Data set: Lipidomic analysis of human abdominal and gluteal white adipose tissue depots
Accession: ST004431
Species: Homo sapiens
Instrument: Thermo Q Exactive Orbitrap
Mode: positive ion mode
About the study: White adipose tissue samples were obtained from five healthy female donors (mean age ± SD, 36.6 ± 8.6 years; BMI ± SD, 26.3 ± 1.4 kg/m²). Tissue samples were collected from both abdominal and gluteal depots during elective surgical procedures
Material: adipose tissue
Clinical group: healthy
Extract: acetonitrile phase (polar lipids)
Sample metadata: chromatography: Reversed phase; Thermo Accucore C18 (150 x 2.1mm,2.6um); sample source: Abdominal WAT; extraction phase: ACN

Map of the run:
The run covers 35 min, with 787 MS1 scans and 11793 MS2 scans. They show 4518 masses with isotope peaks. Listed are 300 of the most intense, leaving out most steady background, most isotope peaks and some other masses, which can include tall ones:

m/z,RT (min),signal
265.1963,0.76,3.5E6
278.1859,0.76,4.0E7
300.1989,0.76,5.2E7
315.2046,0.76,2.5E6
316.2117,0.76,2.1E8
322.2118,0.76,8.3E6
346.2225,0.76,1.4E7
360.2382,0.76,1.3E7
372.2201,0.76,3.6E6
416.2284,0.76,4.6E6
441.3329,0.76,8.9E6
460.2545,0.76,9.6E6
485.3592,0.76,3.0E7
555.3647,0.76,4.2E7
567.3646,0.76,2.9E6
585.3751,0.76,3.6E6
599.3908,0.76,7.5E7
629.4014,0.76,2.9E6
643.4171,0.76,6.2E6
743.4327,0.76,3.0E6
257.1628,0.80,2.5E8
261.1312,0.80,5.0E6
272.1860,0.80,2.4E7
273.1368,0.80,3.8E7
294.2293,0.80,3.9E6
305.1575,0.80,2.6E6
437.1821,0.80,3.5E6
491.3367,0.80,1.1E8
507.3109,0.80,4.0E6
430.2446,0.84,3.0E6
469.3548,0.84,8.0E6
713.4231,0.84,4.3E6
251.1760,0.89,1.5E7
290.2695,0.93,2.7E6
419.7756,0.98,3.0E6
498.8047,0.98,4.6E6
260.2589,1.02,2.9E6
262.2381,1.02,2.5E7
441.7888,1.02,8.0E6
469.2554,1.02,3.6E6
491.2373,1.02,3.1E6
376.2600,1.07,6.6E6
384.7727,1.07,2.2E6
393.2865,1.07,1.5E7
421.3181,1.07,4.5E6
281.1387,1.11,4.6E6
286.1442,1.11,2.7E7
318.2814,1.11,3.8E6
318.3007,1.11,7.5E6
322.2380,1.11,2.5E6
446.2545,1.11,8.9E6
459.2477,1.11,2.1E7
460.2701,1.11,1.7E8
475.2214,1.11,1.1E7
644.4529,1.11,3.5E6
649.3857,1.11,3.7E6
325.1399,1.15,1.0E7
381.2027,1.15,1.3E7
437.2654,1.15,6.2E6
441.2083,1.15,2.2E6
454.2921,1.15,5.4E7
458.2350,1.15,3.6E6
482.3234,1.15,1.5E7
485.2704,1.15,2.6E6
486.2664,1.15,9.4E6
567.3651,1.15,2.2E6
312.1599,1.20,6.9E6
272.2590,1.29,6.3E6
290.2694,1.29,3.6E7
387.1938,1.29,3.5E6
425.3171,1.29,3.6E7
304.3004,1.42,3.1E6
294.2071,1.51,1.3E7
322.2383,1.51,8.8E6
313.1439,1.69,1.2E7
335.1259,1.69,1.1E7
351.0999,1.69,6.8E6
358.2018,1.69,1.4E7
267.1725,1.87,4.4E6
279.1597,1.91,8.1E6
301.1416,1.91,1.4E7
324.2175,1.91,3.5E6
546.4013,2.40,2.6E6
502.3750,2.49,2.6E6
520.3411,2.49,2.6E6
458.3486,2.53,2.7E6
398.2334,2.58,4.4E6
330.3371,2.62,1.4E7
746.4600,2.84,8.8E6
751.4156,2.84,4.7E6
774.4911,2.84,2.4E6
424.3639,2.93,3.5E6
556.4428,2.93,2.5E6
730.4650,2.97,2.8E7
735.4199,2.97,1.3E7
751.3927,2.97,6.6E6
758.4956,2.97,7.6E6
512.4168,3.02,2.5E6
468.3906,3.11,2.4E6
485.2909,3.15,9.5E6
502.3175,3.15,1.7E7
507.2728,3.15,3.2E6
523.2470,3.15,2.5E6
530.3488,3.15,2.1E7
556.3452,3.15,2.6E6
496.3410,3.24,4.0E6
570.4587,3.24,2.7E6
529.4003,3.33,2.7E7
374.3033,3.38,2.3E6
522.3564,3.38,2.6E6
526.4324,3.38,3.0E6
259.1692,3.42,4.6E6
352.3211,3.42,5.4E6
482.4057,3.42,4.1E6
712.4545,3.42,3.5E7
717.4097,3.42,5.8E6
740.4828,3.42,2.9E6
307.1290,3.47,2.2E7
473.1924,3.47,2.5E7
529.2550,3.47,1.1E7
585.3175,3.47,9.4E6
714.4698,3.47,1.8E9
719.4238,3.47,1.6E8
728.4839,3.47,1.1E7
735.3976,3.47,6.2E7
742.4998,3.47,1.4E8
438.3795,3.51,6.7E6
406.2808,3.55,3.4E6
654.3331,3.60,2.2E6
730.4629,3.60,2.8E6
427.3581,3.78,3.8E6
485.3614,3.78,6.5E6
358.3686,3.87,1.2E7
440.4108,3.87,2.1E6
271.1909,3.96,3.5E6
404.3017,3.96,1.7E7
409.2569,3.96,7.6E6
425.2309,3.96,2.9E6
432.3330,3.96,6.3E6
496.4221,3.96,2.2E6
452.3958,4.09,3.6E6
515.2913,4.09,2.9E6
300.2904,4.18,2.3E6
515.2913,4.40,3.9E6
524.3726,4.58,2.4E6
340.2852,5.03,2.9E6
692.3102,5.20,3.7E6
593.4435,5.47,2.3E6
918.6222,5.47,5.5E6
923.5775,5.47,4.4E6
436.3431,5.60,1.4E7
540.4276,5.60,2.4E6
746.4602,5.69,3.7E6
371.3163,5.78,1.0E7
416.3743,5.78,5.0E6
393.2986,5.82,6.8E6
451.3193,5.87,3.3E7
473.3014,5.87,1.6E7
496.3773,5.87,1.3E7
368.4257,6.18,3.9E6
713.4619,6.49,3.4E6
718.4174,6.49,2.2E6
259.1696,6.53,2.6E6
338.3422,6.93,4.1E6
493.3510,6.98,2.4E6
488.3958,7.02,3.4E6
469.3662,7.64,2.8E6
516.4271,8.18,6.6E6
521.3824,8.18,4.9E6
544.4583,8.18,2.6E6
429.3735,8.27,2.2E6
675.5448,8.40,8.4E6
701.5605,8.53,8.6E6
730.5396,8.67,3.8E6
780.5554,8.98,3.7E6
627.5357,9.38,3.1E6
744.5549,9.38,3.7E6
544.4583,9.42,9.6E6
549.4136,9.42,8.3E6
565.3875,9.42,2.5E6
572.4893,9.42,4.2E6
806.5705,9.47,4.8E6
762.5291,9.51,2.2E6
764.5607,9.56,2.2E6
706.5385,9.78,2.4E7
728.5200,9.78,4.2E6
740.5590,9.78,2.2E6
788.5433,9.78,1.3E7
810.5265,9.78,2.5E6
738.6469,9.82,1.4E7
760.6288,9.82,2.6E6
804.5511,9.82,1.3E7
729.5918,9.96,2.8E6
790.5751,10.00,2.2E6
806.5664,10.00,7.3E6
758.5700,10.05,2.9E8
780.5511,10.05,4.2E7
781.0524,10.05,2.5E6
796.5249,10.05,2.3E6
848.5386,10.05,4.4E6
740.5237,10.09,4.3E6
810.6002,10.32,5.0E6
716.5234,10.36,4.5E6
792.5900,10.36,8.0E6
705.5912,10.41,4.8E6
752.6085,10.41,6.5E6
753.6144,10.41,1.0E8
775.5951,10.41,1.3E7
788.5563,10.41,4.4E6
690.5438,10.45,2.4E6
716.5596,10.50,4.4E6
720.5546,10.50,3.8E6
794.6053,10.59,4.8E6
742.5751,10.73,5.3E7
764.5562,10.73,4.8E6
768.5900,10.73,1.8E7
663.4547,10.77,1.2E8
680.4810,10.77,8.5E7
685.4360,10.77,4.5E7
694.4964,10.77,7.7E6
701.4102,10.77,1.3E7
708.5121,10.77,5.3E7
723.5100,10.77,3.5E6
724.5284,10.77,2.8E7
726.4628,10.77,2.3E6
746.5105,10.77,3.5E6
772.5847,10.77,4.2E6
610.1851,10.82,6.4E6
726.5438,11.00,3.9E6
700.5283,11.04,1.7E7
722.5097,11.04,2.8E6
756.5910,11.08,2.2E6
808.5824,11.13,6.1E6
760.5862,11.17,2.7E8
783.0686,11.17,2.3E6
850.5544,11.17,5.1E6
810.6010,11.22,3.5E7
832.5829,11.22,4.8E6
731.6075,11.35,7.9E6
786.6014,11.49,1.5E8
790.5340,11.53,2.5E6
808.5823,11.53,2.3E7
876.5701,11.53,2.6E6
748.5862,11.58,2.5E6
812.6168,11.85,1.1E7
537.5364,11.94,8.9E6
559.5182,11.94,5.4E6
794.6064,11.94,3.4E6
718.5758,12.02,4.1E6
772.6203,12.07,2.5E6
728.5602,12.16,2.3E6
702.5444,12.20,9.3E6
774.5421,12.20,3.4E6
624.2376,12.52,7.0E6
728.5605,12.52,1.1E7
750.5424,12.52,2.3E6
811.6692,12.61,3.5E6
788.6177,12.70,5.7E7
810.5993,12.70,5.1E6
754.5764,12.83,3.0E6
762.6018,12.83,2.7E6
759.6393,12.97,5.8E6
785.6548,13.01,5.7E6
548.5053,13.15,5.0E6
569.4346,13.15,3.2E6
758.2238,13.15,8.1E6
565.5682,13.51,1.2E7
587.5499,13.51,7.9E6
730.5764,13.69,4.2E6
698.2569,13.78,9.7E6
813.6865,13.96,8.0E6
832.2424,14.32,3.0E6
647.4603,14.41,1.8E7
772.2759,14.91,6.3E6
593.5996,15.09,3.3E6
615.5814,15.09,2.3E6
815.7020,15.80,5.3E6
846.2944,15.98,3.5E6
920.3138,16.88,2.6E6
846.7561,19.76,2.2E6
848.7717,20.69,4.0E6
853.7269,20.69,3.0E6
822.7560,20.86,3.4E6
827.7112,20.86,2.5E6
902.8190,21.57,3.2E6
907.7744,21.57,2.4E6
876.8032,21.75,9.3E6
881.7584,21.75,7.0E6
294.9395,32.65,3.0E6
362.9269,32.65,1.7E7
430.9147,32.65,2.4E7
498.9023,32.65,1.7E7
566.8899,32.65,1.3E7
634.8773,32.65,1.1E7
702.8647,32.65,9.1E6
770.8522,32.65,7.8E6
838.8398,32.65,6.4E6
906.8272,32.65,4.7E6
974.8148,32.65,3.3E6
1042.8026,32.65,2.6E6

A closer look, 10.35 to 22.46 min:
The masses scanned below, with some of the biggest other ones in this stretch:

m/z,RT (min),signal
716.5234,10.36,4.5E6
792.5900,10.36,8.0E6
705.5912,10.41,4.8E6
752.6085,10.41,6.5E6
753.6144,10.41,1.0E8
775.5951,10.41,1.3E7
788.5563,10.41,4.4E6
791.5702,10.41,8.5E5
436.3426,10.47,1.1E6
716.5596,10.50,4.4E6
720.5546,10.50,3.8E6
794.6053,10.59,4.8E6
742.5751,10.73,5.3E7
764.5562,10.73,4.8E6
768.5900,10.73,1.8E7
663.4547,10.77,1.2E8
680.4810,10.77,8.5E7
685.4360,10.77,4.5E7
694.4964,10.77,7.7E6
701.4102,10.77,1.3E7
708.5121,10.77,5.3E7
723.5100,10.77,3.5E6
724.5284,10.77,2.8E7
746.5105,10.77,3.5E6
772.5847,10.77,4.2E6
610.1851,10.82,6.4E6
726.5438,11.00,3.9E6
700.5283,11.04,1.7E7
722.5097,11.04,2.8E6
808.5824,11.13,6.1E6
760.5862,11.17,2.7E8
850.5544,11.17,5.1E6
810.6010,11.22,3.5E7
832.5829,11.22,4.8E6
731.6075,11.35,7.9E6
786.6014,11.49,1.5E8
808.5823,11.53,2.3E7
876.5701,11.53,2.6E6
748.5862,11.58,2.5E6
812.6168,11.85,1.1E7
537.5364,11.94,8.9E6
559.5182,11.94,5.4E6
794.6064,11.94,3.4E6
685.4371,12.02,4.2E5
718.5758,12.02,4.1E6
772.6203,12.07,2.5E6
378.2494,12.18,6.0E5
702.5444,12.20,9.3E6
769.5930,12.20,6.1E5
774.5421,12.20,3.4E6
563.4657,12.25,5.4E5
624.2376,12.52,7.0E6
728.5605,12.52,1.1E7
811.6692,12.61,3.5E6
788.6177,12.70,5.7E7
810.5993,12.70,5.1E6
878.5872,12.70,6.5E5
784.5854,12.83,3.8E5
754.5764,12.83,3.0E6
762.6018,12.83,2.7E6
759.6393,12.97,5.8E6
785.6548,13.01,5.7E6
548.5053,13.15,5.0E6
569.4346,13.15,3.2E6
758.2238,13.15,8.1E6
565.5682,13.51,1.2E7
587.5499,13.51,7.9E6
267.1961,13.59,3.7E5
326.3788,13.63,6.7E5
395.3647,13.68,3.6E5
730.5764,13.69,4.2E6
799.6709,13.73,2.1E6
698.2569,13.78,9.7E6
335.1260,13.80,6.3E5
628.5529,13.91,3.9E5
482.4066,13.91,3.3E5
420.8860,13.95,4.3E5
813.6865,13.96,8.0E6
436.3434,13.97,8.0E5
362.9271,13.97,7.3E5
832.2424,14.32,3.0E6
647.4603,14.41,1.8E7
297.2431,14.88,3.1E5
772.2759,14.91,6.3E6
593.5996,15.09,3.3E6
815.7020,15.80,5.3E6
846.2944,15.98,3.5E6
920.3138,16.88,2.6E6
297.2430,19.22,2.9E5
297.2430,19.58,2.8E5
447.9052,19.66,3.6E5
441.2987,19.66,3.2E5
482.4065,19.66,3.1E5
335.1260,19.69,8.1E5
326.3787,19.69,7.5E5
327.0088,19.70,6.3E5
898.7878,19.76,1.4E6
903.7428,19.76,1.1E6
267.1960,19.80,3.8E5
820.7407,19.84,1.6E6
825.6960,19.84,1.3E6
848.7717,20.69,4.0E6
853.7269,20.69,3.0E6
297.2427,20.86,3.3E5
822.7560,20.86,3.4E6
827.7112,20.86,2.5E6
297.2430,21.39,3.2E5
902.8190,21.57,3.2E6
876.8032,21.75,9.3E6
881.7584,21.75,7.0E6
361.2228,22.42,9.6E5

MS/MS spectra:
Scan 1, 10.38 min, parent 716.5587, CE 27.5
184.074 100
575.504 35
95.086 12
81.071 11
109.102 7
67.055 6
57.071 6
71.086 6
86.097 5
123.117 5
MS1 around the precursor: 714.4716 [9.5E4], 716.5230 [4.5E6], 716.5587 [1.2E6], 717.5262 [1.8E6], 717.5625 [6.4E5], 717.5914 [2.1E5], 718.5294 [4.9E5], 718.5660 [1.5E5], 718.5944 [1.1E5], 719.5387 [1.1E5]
C40H79NO7P+; most likely C40H78NO7P as [M+H]+. No structure assigned. Likely class: Glycerophospholipids. This scan alone may not settle the call. The spectrum may be mixed.
Peak assignments: 575.504 C37H67O4+ | 184.074 C5H15NO4P+ | 123.117 C9H15+ | 109.102 C8H13+ | 95.086 C7H11+ | 86.097 C5H12N+ | 81.071 C6H9+ | 71.086 C5H11+ | 67.055 C5H7+ | 57.071 C4H9+

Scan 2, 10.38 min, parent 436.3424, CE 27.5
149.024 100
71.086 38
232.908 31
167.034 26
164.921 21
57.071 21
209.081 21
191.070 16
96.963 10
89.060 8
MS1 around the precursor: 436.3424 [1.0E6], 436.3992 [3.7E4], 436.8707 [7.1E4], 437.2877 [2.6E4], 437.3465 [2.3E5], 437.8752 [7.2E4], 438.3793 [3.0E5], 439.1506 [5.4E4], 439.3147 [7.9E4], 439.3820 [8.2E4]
Tentatively Diisononyl phthalate, CC(C)CCCCCCOC(=O)c1ccccc1C(=O)OCCCCCCC(C)C or a related isomer (C26H42O4, [M+NH4]+). Likely class: Benzene and substituted derivatives.
Peak assignments: 209.081 C11H13O4+ | 191.070 C11H11O3+ | 167.034 C8H7O4+ | 149.024 C8H5O3+ | 71.086 C5H11+ | 57.071 C4H9+
Candidates for C26H42O4 [M+NH4]+, with the chance of each: 0.27 Diisononyl phthalate, CC(C)CCCCCCOC(=O)c1ccccc1C(=O)OCCCCCCC(C)C | 0.03 3-O-pentadecyl 1-O-propyl benzene-1,3-dicarboxylate, CCCCCCCCCCCCCCCOC(=O)c1cccc(C(=O)OCCC)c1 | 0.03 Dinonyl phthalate, CCCCCCCCCOC(=O)c1ccccc1C(=O)OCCCCCCCCC | 0.03 Octyl decyl phthalate, CCCCCCCCCCOC(=O)c1ccccc1C(=O)OCCCCCCCC | 0.64 something else

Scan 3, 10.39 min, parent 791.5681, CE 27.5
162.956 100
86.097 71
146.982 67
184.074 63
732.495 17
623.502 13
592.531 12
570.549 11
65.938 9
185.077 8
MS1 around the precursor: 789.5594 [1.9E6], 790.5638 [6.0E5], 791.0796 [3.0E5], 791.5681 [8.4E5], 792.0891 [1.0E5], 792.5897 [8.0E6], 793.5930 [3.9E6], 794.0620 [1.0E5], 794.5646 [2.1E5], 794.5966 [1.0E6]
A weak lead: SM 38:4;O3, C43H81N2O7P, [M+Na]+.
Peak assignments: 732.495 C40H72NNaO7P+ | 146.982 C2H5NaO4P+ | 86.097 C5H12N+

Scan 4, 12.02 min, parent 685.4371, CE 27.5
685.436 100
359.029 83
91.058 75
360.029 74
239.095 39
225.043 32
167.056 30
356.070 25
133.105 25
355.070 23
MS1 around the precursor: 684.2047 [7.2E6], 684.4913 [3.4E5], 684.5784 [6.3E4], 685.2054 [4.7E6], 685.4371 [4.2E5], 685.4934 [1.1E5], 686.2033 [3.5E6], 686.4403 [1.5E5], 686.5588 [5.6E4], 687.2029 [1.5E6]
Ion formula C42H63NaO4P+; adduct and structure open. This ion alone may not settle the call. The spectrum may be mixed.

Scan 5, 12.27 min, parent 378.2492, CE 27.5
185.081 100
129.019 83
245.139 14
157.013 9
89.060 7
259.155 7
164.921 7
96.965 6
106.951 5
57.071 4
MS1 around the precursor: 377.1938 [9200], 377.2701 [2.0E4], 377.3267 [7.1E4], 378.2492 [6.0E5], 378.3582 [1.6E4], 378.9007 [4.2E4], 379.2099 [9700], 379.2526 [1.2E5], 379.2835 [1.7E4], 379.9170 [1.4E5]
Likely Tributyl citrate, CCCCOC(=O)CC(O)(CC(=O)OCCCC)C(=O)OCCCC (C18H32O7, [M+NH4]+). Likely class: Carboxylic acids and derivatives.
Peak assignments: 259.155 C13H23O5+ | 245.139 C12H21O5+ | 185.081 C9H13O4+ | 157.013 C6H5O5+ | 129.019 C5H5O4+ | 89.060 C4H9O2+ | 57.071 C4H9+
Candidates for C18H32O7 [M+NH4]+, with the chance of each: 0.73 Tributyl citrate, CCCCOC(=O)CC(O)(CC(=O)OCCCC)C(=O)OCCCC | 0.05 tris(2-methylpropyl) 2-hydroxypropane-1,2,3-tricarboxylate, CC(C)COC(=O)CC(O)(CC(=O)OCC(C)C)C(=O)OCC(C)C | 0.03 dibutyl 2-(1-butylperoxyethenyl)-2-hydroxybutanedioate, C=C(OOCCCC)C(O)(CC(=O)OCCCC)C(=O)OCCCC | 0.19 something else

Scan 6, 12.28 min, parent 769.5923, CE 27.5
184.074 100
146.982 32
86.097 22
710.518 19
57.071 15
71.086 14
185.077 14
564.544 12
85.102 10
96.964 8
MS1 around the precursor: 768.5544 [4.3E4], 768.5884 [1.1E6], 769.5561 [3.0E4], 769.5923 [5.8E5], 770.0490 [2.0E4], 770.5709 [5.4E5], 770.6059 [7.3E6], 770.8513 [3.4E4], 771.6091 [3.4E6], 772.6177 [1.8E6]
A weak lead: PC O-36:4, C44H82NO7P, [M+H]+. The selected precursor is its M+1 isotope peak.

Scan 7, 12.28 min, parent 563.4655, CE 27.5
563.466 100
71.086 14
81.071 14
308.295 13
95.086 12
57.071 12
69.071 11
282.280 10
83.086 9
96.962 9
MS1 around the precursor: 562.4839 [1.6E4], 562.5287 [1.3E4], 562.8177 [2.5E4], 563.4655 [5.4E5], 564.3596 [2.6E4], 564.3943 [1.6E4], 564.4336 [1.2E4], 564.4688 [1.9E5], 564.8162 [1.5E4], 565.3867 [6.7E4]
Best ion formula, uncertain: C33H64NaO5+.
Peak assignments: 563.466 C33H64NaO5+ precursor | 95.086 C7H11+ | 83.086 C6H11+ | 81.071 C6H9+ | 71.086 C5H11+ | 69.071 C5H9+ | 57.071 C4H9+

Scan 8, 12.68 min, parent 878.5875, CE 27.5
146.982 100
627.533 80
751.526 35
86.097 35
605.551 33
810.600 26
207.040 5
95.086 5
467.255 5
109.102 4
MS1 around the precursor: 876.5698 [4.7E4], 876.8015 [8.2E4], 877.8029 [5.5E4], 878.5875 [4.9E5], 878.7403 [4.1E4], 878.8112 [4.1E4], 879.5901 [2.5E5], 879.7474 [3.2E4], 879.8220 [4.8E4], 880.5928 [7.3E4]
Ion formula C47H86NNaO10P+; adduct and structure open. This ion alone may not settle the call.
Peak assignments: 751.526 C41H77NaO8P+ | 627.533 C39H72NaO4+ | 467.255 C23H41NaO6P+ | 207.040 C5H13NaO5P+ | 146.982 C2H5NaO4P+ | 109.102 C8H13+ | 95.086 C7H11+ | 86.097 C5H12N+

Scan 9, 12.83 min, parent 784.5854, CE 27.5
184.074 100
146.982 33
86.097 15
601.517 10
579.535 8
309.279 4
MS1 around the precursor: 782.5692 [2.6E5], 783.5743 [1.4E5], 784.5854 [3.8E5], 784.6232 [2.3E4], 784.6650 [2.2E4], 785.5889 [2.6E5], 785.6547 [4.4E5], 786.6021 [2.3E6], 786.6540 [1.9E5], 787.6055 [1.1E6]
Ion formula C42H84NNaO8P+; adduct and structure open. Likely class: Glycerophospholipids.
Peak assignments: 601.517 C37H70NaO4+ | 146.982 C2H5NaO4P+ | 86.097 C5H12N+

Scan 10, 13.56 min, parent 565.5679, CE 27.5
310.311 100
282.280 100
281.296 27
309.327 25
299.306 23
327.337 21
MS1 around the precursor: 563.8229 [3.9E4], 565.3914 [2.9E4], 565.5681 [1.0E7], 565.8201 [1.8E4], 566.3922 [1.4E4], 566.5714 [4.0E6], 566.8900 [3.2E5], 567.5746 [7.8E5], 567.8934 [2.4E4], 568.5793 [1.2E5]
Likely N-[2-(hexadecanoylamino)ethyl]octadecanamide, CCCCCCCCCCCCCCCCCC(=O)NCCNC(=O)CCCCCCCCCCCCCCC or a close isomer (C36H72N2O2, [M+H]+). Likely class: Fatty Acyls.
Peak assignments: 327.337 C20H43N2O+ | 310.311 C20H40NO+ | 309.327 C20H41N2+ | 299.306 C18H39N2O+ | 282.280 C18H36NO+ | 281.296 C18H37N2+

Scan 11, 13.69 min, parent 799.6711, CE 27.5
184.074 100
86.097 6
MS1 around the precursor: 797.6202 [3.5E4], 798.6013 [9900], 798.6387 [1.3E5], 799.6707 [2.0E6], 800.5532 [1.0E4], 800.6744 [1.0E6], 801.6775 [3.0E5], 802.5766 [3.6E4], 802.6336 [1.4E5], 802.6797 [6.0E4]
Lipid SM 41:2;O2 (C46H91N2O6P, [M+H]+); chains and positions are not fixed.
Peak assignments: 184.074 C5H15NO4P+ | 86.097 C5H12N+

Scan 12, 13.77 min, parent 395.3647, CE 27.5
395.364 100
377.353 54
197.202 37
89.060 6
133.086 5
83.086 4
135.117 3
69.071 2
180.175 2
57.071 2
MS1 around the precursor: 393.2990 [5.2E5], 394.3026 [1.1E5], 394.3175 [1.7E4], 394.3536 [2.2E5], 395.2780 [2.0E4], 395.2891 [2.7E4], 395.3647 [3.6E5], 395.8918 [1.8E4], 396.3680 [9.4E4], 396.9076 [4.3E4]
Best ion formula, uncertain: C24H47N2O2+.
Peak assignments: 395.364 C24H47N2O2+ precursor | 377.353 C24H45N2O+ | 197.202 C12H25N2+ | 180.175 C12H22N+ | 135.117 C10H15+ | 83.086 C6H11+ | 69.071 C5H9+
Candidates for C24H46N2O2 [M+H]+, with the chance of each: 0.35 1,14-diazacyclohexacosane-2,15-dione, O=C1CCCCCCCCCCCNC(=O)CCCCCCCCCCCN1 | 0.65 something else

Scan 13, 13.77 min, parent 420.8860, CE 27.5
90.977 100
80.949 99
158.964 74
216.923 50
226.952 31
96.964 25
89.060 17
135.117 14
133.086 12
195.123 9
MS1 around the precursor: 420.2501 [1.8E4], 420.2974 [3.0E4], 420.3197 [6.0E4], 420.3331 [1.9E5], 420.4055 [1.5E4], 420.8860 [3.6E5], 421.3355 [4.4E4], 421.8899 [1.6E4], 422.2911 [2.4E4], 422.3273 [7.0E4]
Reads as inorganic or metal-containing ion.

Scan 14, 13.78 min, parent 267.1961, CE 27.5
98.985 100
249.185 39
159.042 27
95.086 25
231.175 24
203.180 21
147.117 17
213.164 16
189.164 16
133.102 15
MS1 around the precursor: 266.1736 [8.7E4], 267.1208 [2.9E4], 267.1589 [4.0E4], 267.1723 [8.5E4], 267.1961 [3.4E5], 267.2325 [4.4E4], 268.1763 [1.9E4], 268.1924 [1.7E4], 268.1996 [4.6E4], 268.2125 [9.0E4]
Ion formula C16H27O3+; adduct and structure open.
Peak assignments: 249.185 C16H25O2+ | 231.175 C16H23O+ | 213.164 C16H21+ | 203.180 C15H23+ | 189.164 C14H21+ | 147.117 C11H15+ | 133.102 C10H13+ | 95.086 C7H11+

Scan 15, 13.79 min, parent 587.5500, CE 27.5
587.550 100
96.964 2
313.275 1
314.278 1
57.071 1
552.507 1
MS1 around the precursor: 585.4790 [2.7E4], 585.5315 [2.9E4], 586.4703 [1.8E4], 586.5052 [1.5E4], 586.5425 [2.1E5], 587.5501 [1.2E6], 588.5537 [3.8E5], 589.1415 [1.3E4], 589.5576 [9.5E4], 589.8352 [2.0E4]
This mass peaks at the same time as that of scan 10, and together they fit one molecule, C36H72N2O2, as [M+H]+ there and [M+Na]+ here. So this ion is probably C36H72N2NaO2+.

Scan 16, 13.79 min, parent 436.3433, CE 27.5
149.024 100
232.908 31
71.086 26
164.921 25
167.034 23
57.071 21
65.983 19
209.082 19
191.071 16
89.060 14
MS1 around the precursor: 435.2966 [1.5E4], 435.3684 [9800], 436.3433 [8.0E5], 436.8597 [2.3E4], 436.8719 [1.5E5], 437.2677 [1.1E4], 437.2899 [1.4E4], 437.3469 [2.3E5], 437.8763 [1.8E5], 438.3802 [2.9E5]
Tentatively Diisononyl phthalate, CC(C)CCCCCCOC(=O)c1ccccc1C(=O)OCCCCCCC(C)C or a related isomer (C26H42O4, [M+NH4]+). Likely class: Benzene and substituted derivatives.
Peak assignments: 209.082 C11H13O4+ | 191.071 C11H11O3+ | 167.034 C8H7O4+ | 149.024 C8H5O3+ | 71.086 C5H11+ | 57.071 C4H9+
Candidates for C26H42O4 [M+NH4]+, with the chance of each: 0.26 Diisononyl phthalate, CC(C)CCCCCCOC(=O)c1ccccc1C(=O)OCCCCCCC(C)C | 0.03 3-O-pentadecyl 1-O-propyl benzene-1,3-dicarboxylate, CCCCCCCCCCCCCCCOC(=O)c1cccc(C(=O)OCCC)c1 | 0.03 Dinonyl phthalate, CCCCCCCCCOC(=O)c1ccccc1C(=O)OCCCCCCCCC | 0.03 Octyl decyl phthalate, CCCCCCCCCCOC(=O)c1ccccc1C(=O)OCCCCCCCC | 0.65 something else

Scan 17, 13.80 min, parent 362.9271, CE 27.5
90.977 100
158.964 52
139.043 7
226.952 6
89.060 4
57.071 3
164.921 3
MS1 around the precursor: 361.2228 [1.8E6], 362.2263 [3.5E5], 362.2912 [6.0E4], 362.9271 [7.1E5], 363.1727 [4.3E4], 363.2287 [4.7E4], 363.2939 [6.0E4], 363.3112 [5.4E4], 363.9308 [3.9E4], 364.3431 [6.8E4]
Reads as salt cluster ion.

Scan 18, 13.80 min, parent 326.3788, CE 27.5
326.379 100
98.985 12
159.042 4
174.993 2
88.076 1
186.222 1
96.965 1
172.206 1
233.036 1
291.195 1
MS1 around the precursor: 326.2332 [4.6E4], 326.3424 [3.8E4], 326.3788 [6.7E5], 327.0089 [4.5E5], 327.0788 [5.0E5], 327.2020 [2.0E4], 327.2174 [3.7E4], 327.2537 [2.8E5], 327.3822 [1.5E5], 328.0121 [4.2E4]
Best ion formula, uncertain: C22H48N+.

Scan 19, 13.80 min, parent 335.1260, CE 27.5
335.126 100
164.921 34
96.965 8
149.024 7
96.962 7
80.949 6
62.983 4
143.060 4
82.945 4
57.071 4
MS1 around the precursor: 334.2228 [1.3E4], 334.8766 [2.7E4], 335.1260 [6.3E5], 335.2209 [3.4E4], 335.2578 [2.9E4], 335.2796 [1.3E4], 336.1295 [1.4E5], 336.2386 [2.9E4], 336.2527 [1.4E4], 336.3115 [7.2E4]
Ion formula C19H20NaO4+; adduct and structure open. This ion alone may not settle the call.

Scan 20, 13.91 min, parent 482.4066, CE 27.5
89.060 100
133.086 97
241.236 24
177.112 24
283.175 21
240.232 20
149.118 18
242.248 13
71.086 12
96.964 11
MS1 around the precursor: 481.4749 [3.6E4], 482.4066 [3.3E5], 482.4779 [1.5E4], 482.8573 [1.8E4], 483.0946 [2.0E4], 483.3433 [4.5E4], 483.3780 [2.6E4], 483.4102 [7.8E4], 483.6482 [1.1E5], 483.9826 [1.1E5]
Ion formula C25H56NO7+; adduct and structure open. Likely class: Organooxygen compounds.
Peak assignments: 283.175 C12H27O7+ | 242.248 C15H32NO+ | 240.232 C15H30NO+ | 149.118 C7H17O3+ | 71.086 C5H11+

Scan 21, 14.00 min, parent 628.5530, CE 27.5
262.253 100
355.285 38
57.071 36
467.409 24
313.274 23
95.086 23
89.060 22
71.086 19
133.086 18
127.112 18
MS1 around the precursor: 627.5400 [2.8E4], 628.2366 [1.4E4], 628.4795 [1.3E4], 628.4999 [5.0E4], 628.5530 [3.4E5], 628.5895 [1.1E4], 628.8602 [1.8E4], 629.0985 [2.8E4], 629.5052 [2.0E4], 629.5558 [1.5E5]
Ion formula C37H74NO6+; adduct and structure open. Likely class: Glycerolipids.
Peak assignments: 355.285 C21H39O4+ | 313.274 C19H37O3+ | 262.253 C18H32N+ | 127.112 C8H15O+ | 95.086 C7H11+ | 71.086 C5H11+ | 57.071 C4H9+

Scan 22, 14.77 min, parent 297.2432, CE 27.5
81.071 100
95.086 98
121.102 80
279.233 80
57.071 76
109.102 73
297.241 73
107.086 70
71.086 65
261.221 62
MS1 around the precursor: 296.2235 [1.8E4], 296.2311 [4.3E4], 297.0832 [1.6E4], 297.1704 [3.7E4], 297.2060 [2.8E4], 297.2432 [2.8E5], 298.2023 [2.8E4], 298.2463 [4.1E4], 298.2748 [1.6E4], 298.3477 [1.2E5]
Precursor loses H2O to 279.233, 2 H2O to 261.221. By mass alone: 121.102 C9H13+, 109.102 C8H13+, 107.086 C8H11+, 95.086 C7H11+. Formula: undetermined. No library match.

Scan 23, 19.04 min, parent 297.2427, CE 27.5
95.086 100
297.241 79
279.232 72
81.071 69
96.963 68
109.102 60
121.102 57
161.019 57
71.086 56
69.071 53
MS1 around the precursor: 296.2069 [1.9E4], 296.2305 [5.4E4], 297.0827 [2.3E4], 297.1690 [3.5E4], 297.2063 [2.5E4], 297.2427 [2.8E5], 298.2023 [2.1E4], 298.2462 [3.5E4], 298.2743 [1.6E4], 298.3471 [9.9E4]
Precursor loses H2O to 279.232. By mass alone: 121.102 C9H13+, 109.102 C8H13+, 95.086 C7H11+. Formula: undetermined. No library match.

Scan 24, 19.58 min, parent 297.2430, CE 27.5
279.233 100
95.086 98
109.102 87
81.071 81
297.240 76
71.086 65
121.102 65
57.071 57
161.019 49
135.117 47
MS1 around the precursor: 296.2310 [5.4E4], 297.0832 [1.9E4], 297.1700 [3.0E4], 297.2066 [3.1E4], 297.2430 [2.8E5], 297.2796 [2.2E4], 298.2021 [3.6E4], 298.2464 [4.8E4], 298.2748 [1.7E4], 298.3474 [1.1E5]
Precursor loses H2O to 279.233. By mass alone: 135.117 C10H15+, 121.102 C9H13+, 109.102 C8H13+, 95.086 C7H11+, 81.071 C6H9+. Formula: undetermined. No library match.

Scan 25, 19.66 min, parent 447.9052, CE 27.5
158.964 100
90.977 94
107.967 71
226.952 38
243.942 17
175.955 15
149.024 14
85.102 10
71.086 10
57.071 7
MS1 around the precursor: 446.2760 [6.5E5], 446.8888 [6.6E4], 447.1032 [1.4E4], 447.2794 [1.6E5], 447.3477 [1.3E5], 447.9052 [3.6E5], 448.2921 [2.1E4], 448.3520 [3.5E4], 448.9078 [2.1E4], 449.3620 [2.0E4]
Reads as inorganic or metal-containing ion.

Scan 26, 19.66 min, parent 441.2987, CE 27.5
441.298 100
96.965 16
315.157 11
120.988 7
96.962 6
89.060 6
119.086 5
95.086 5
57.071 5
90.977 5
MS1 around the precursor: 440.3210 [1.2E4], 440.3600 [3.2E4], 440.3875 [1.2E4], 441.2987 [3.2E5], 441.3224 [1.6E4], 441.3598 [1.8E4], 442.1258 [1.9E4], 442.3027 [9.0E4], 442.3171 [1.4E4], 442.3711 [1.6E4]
Ion formula C26H42NaO4+; adduct and structure open. This scan alone may not settle the call.

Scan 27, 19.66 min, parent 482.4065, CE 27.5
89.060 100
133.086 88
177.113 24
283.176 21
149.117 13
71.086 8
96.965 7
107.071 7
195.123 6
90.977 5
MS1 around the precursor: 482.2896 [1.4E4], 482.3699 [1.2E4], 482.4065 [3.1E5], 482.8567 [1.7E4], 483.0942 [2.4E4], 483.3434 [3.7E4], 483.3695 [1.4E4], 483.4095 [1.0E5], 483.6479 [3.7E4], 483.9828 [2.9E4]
C25H56NO7+; most likely C25H52O7 as [M+NH4]+. No structure assigned. Likely class: Organooxygen compounds.
Peak assignments: 283.176 C12H27O7+ | 195.123 C8H19O5+ | 149.117 C7H17O3+ | 107.071 C4H11O3+ | 71.086 C5H11+
Candidates for C25H52O7 [M+NH4]+, with the chance of each: 0.24 CCCCCCCCCCCCCOCCOCCOCCOCCOCCOCCO | 0.08 CCCCCCCCCCCC(C)OCCOCCOCCOCCOCCOCCO (in silico) | 0.68 something else

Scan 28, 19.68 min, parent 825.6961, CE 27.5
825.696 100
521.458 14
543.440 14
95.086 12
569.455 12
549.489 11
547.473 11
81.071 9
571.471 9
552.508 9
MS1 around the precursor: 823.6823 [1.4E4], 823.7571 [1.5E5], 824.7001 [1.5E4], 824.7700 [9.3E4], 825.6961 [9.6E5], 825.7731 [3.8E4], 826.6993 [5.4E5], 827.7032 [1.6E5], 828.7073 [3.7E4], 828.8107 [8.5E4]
C51H94NaO6+; most likely C51H94O6 as [M+Na]+. No structure assigned. Likely class: Glycerolipids.
Peak assignments: 825.696 C51H94NaO6+ precursor | 571.471 C35H64NaO4+ | 569.455 C35H62NaO4+ | 549.489 C35H65O4+ | 547.473 C35H63O4+ | 543.440 C33H60NaO4+ | 521.458 C33H61O4+ | 95.086 C7H11+ | 81.071 C6H9+

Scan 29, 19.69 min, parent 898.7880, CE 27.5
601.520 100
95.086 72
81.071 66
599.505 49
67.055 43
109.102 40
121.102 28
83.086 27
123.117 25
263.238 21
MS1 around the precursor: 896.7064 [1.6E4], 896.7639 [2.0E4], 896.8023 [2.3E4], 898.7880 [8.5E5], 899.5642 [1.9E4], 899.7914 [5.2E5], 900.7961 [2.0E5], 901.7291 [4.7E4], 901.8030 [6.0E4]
triacylglycerol; TG 54:5; C57H100O6; [M+NH4]+.
Peak assignments: 601.520 C39H69O4+ | 599.505 C39H67O4+ | 263.238 C18H31O+ | 123.117 C9H15+ | 121.102 C9H13+ | 109.102 C8H13+ | 95.086 C7H11+ | 83.086 C6H11+ | 81.071 C6H9+ | 67.055 C5H7+

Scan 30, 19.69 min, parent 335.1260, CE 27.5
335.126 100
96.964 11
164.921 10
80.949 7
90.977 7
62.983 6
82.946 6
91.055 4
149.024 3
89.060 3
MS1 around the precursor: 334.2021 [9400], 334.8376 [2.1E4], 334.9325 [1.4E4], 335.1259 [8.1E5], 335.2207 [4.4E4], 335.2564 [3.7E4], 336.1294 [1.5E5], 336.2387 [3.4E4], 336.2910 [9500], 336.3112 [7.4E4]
Ion formula C19H20NaO4+; adduct and structure open. This ion alone may not settle the call.

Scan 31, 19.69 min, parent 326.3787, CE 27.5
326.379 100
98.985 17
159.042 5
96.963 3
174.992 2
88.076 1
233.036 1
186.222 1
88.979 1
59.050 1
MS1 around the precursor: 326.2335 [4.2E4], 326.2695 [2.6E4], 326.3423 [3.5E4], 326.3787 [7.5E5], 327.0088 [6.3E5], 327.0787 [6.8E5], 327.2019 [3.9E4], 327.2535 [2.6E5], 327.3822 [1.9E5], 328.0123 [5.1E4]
Best ion formula, uncertain: C22H48N+.

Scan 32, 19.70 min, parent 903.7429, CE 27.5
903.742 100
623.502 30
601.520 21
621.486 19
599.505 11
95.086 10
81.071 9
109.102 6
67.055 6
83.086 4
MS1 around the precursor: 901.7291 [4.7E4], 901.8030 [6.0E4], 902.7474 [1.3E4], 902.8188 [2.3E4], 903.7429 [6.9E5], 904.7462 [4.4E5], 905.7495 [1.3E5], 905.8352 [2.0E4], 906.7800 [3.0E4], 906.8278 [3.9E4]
Elutes with scan 29, and together they fit one molecule, C57H100O6, as [M+NH4]+ there and [M+Na]+ here. That would make the ion C57H100NaO6+.
Peak assignments: 903.742 C57H100NaO6+ precursor | 623.502 C39H68NaO4+ | 621.486 C39H66NaO4+ | 601.520 C39H69O4+ | 599.505 C39H67O4+ | 109.102 C8H13+ | 95.086 C7H11+ | 83.086 C6H11+ | 81.071 C6H9+ | 67.055 C5H7+

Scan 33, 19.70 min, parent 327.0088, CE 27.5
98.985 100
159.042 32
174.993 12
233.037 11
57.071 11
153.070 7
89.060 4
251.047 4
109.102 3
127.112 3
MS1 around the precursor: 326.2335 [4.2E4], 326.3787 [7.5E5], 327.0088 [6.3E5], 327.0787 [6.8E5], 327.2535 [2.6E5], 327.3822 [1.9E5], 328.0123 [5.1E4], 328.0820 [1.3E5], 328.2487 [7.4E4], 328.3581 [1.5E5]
Best ion formula, uncertain: C9H19Cl3O4P+. The spectrum may be mixed.

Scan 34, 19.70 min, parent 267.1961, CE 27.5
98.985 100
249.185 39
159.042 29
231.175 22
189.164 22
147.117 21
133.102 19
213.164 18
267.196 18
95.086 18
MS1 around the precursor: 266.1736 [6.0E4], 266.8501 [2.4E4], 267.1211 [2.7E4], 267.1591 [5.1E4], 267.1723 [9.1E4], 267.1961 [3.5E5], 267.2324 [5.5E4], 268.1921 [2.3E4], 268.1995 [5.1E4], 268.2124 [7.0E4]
Ion formula C16H27O3+; adduct and structure open.
Peak assignments: 267.196 C16H27O3+ precursor | 249.185 C16H25O2+ | 231.175 C16H23O+ | 213.164 C16H21+ | 189.164 C14H21+ | 147.117 C11H15+ | 133.102 C10H13+ | 95.086 C7H11+

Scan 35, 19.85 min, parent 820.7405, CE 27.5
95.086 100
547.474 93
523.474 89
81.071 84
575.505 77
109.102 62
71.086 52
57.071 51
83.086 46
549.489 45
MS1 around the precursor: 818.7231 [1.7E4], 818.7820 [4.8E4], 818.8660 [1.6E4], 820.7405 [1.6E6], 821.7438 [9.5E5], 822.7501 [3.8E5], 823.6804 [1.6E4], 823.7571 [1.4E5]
Elutes with scan 28, and the two masses fit one molecule, C51H94O6, as [M+Na]+ there and [M+NH4]+ here. triacylglycerol; TG 48:2; C51H94O6; [M+NH4]+.
Peak assignments: 575.505 C37H67O4+ | 549.489 C35H65O4+ | 547.474 C35H63O4+ | 523.474 C33H63O4+ | 109.102 C8H13+ | 95.086 C7H11+ | 83.086 C6H11+ | 81.071 C6H9+ | 71.086 C5H11+ | 57.071 C4H9+

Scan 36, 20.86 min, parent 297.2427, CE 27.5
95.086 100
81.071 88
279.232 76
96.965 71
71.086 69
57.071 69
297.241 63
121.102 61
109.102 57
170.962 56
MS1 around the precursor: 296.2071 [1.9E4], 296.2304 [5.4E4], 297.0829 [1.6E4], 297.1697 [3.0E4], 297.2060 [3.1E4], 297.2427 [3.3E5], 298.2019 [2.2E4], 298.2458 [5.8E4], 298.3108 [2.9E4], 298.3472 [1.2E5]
Precursor loses H2O to 279.232. By mass alone: 121.102 C9H13+, 109.102 C8H13+, 95.086 C7H11+. Formula: undetermined. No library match.

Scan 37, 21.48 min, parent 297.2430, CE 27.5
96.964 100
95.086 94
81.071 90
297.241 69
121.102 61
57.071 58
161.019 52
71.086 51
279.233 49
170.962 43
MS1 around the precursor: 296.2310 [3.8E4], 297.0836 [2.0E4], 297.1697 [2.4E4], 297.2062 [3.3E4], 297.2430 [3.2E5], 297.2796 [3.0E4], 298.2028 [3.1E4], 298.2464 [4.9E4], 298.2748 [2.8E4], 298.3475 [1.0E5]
Precursor loses H2O to 279.233. By mass alone: 121.102 C9H13+, 95.086 C7H11+. Formula: undetermined. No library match.

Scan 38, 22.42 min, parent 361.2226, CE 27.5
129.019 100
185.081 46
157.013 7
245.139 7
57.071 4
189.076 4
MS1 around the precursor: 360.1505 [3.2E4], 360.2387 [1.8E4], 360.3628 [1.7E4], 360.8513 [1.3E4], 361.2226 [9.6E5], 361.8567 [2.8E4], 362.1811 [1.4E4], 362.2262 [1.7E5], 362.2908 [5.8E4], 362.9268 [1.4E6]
Likely Tributyl citrate, CCCCOC(=O)CC(O)(CC(=O)OCCCC)C(=O)OCCCC (C18H32O7, [M+H]+). Likely class: Carboxylic acids and derivatives.
Peak assignments: 245.139 C12H21O5+ | 185.081 C9H13O4+ | 157.013 C6H5O5+ | 129.019 C5H5O4+
Candidates for C18H32O7 [M+H]+, with the chance of each: 0.83 Tributyl citrate, CCCCOC(=O)CC(O)(CC(=O)OCCCC)C(=O)OCCCC | 0.05 tris(2-methylpropyl) 2-hydroxypropane-1,2,3-tricarboxylate, CC(C)COC(=O)CC(O)(CC(=O)OCC(C)C)C(=O)OCC(C)C | 0.12 something else

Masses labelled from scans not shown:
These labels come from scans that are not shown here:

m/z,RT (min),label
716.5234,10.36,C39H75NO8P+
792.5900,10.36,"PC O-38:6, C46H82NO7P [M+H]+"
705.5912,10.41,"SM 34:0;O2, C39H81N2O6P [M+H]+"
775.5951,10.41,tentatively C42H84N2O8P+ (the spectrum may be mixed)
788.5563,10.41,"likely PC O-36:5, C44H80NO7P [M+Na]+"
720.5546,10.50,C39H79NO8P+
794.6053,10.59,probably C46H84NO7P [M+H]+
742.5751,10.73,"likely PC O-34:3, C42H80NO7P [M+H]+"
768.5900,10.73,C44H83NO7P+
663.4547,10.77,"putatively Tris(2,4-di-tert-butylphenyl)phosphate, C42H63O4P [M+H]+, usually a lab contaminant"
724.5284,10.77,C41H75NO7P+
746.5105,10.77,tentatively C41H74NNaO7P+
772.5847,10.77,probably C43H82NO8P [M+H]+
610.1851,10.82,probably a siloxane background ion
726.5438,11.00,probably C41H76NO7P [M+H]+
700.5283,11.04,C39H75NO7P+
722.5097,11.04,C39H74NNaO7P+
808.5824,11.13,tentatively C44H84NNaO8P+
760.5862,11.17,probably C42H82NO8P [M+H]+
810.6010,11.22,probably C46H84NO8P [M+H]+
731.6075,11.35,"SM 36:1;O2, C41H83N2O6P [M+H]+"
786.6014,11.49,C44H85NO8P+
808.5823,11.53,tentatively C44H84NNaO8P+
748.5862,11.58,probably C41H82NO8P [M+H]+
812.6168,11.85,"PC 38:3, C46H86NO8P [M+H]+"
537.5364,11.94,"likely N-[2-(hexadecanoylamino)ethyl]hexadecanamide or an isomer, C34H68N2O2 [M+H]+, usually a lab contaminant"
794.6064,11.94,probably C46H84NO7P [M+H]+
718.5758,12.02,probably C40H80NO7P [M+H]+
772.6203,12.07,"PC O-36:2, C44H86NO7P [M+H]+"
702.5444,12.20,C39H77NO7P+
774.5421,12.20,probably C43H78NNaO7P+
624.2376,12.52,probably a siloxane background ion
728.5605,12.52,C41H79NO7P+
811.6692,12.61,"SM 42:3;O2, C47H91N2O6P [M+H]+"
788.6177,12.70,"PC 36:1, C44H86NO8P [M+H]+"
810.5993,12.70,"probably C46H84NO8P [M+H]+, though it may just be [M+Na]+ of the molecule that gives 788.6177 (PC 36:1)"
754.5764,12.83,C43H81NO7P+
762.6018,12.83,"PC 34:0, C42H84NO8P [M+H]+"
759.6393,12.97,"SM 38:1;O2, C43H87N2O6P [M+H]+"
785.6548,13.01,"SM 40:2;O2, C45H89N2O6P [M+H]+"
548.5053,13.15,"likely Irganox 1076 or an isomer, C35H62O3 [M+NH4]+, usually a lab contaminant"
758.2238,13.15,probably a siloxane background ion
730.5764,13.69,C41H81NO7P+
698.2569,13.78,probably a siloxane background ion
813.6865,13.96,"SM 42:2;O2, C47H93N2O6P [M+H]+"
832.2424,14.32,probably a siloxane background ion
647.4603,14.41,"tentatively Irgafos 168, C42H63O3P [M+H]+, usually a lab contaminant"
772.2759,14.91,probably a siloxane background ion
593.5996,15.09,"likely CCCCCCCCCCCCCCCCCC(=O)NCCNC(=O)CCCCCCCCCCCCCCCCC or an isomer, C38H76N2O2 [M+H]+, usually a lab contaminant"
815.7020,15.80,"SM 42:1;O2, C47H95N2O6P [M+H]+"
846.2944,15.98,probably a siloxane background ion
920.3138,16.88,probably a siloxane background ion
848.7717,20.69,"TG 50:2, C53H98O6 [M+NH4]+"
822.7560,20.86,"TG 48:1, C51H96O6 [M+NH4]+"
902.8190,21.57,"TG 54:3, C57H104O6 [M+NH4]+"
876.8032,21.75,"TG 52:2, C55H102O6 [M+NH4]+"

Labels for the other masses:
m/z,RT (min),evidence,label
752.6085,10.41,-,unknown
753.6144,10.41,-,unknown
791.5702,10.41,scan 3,"tentatively SM 38:4;O3, C43H81N2O7P [M+Na]+"
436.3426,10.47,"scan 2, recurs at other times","tentatively Diisononyl phthalate or an isomer, C26H42O4 [M+NH4]+, usually a lab contaminant (perhaps background, or a peak's tail)"
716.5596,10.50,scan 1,probably C40H78NO7P [M+H]+ (the spectrum may be mixed)
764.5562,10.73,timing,probably [M+Na]+ of the molecule that gives 742.5751 (likely PC O-34:3)
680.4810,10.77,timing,"probably [M+NH4]+ of the molecule that gives 663.4547 (putatively Tris(2,4-di-tert-butylphenyl)phosphate), usually a lab contaminant"
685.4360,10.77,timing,"probably [M+Na]+ of the molecule that gives 663.4547 (putatively Tris(2,4-di-tert-butylphenyl)phosphate), usually a lab contaminant"
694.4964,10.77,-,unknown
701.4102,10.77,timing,"probably [M+K]+ of the molecule that gives 663.4547 (putatively Tris(2,4-di-tert-butylphenyl)phosphate), usually a lab contaminant"
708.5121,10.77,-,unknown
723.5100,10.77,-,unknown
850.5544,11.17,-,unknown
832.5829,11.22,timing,probably [M+Na]+ of the molecule that gives 810.6010 (C46H84NO8P)
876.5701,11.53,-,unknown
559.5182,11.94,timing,"probably [M+Na]+ of the molecule that gives 537.5364 (likely N-[2-(hexadecanoylamino)ethyl]hexadecanamide or an isomer), usually a lab contaminant"
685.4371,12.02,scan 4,probably C42H63NaO4P+ (the spectrum may be mixed)
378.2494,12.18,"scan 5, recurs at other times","likely Tributyl citrate, C18H32O7 [M+NH4]+, usually a lab contaminant (perhaps background, or a peak's tail)"
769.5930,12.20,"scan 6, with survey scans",probably an isotope peak of 768.5891
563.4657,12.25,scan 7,tentatively C33H64NaO5+
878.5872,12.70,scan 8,probably C47H86NNaO10P+
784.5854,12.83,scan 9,C42H84NNaO8P+
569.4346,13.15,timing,"probably [M+K]+ of the molecule that gives 548.5053 (likely Irganox 1076 or an isomer), usually a lab contaminant"
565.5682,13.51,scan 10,"likely N-[2-(hexadecanoylamino)ethyl]octadecanamide or an isomer, C36H72N2O2 [M+H]+, usually a lab contaminant"
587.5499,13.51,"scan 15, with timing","probably [M+Na]+ of the molecule that gives 565.5682 (likely N-[2-(hexadecanoylamino)ethyl]octadecanamide or an isomer), usually a lab contaminant"
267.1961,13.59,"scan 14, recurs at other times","C16H27O3+ (perhaps background, or a peak's tail)"
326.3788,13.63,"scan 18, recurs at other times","tentatively C22H48N+ (perhaps background, or a peak's tail)"
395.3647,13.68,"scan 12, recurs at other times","tentatively C24H47N2O2+ (perhaps background, or a peak's tail)"
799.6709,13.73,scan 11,"SM 41:2;O2, C46H91N2O6P [M+H]+"
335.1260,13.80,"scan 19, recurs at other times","probably C19H20NaO4+ (perhaps background, or a peak's tail)"
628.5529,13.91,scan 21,C37H74NO6+
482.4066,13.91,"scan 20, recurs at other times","C25H56NO7+ (perhaps background, or a peak's tail)"
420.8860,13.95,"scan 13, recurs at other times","probably an inorganic or metal-containing ion (perhaps background, or a peak's tail)"
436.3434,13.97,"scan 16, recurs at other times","tentatively Diisononyl phthalate or an isomer, C26H42O4 [M+NH4]+, usually a lab contaminant (perhaps background, or a peak's tail)"
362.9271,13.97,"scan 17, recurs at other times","probably a salt cluster ion (perhaps background, or a peak's tail)"
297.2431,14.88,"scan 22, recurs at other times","unknown (perhaps background, or a peak's tail)"
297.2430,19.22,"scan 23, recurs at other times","unknown (perhaps background, or a peak's tail)"
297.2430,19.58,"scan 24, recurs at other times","unknown (perhaps background, or a peak's tail)"
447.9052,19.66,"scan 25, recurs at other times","probably an inorganic or metal-containing ion (perhaps background, or a peak's tail)"
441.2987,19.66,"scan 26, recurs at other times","probably C26H42NaO4+ (perhaps background, or a peak's tail)"
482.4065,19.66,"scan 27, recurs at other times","probably C25H52O7 [M+NH4]+ (perhaps background, or a peak's tail)"
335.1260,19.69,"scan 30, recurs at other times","probably C19H20NaO4+ (perhaps background, or a peak's tail)"
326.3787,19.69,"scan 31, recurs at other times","tentatively C22H48N+ (perhaps background, or a peak's tail)"
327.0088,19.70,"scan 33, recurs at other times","tentatively C9H19Cl3O4P+ (the spectrum may be mixed) (perhaps background, or a peak's tail)"
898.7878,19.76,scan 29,"TG 54:5, C57H100O6 [M+NH4]+"
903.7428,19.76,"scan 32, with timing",probably [M+Na]+ of the molecule that gives 898.7878 (TG 54:5)
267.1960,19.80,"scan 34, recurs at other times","C16H27O3+ (perhaps background, or a peak's tail)"
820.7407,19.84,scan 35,"TG 48:2, C51H94O6 [M+NH4]+"
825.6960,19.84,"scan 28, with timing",probably [M+Na]+ of the molecule that gives 820.7407 (TG 48:2)
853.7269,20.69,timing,probably [M+Na]+ of the molecule that gives 848.7717 (TG 50:2)
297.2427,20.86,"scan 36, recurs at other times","unknown (perhaps background, or a peak's tail)"
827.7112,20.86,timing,probably [M+Na]+ of the molecule that gives 822.7560 (TG 48:1)
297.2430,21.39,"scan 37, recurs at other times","unknown (perhaps background, or a peak's tail)"
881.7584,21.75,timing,probably [M+Na]+ of the molecule that gives 876.8032 (TG 52:2)
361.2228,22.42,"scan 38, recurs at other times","likely Tributyl citrate, C18H32O7 [M+H]+, usually a lab contaminant (perhaps background, or a peak's tail)"

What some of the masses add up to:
- At 10.73 min, 2 masses probably come from one molecule, likely PC O-34:3 (C42H80NO7P): 742.5751 [M+H]+ and 764.5562 [M+Na]+.
- At 10.77 min, 4 masses probably come from one molecule, putatively Tris(2,4-di-tert-butylphenyl)phosphate (C42H63O4P), usually a lab contaminant: 663.4547 [M+H]+, 685.4360 [M+Na]+, 680.4810 [M+NH4]+ and 701.4102 [M+K]+.
- At 11.22 min, 2 masses probably come from one molecule, C46H84NO8P: 810.6010 [M+H]+ and 832.5829 [M+Na]+.
- At 11.94 min, 2 masses probably come from one molecule, likely N-[2-(hexadecanoylamino)ethyl]hexadecanamide or an isomer (C34H68N2O2), usually a lab contaminant: 537.5364 [M+H]+ and 559.5182 [M+Na]+.
- At 13.15 min, 2 masses probably come from one molecule, likely Irganox 1076 or an isomer (C35H62O3), usually a lab contaminant: 548.5053 [M+NH4]+ and 569.4346 [M+K]+.
- At 13.51 min, 2 masses probably come from one molecule, likely N-[2-(hexadecanoylamino)ethyl]octadecanamide or an isomer (C36H72N2O2), usually a lab contaminant: 565.5682 [M+H]+ and 587.5499 [M+Na]+.
- At 19.76 min, 2 masses probably come from one molecule, TG 54:5 (C57H100O6): 898.7878 [M+NH4]+ and 903.7428 [M+Na]+.
- At 19.84 min, 2 masses probably come from one molecule, TG 48:2 (C51H94O6): 820.7407 [M+NH4]+ and 825.6960 [M+Na]+.
- At 20.69 min, 2 masses probably come from one molecule, TG 50:2 (C53H98O6): 848.7717 [M+NH4]+ and 853.7269 [M+Na]+.
- At 20.86 min, 2 masses probably come from one molecule, TG 48:1 (C51H96O6): 822.7560 [M+NH4]+ and 827.7112 [M+Na]+.
- At 21.75 min, 2 masses probably come from one molecule, TG 52:2 (C55H102O6): 876.8032 [M+NH4]+ and 881.7584 [M+Na]+.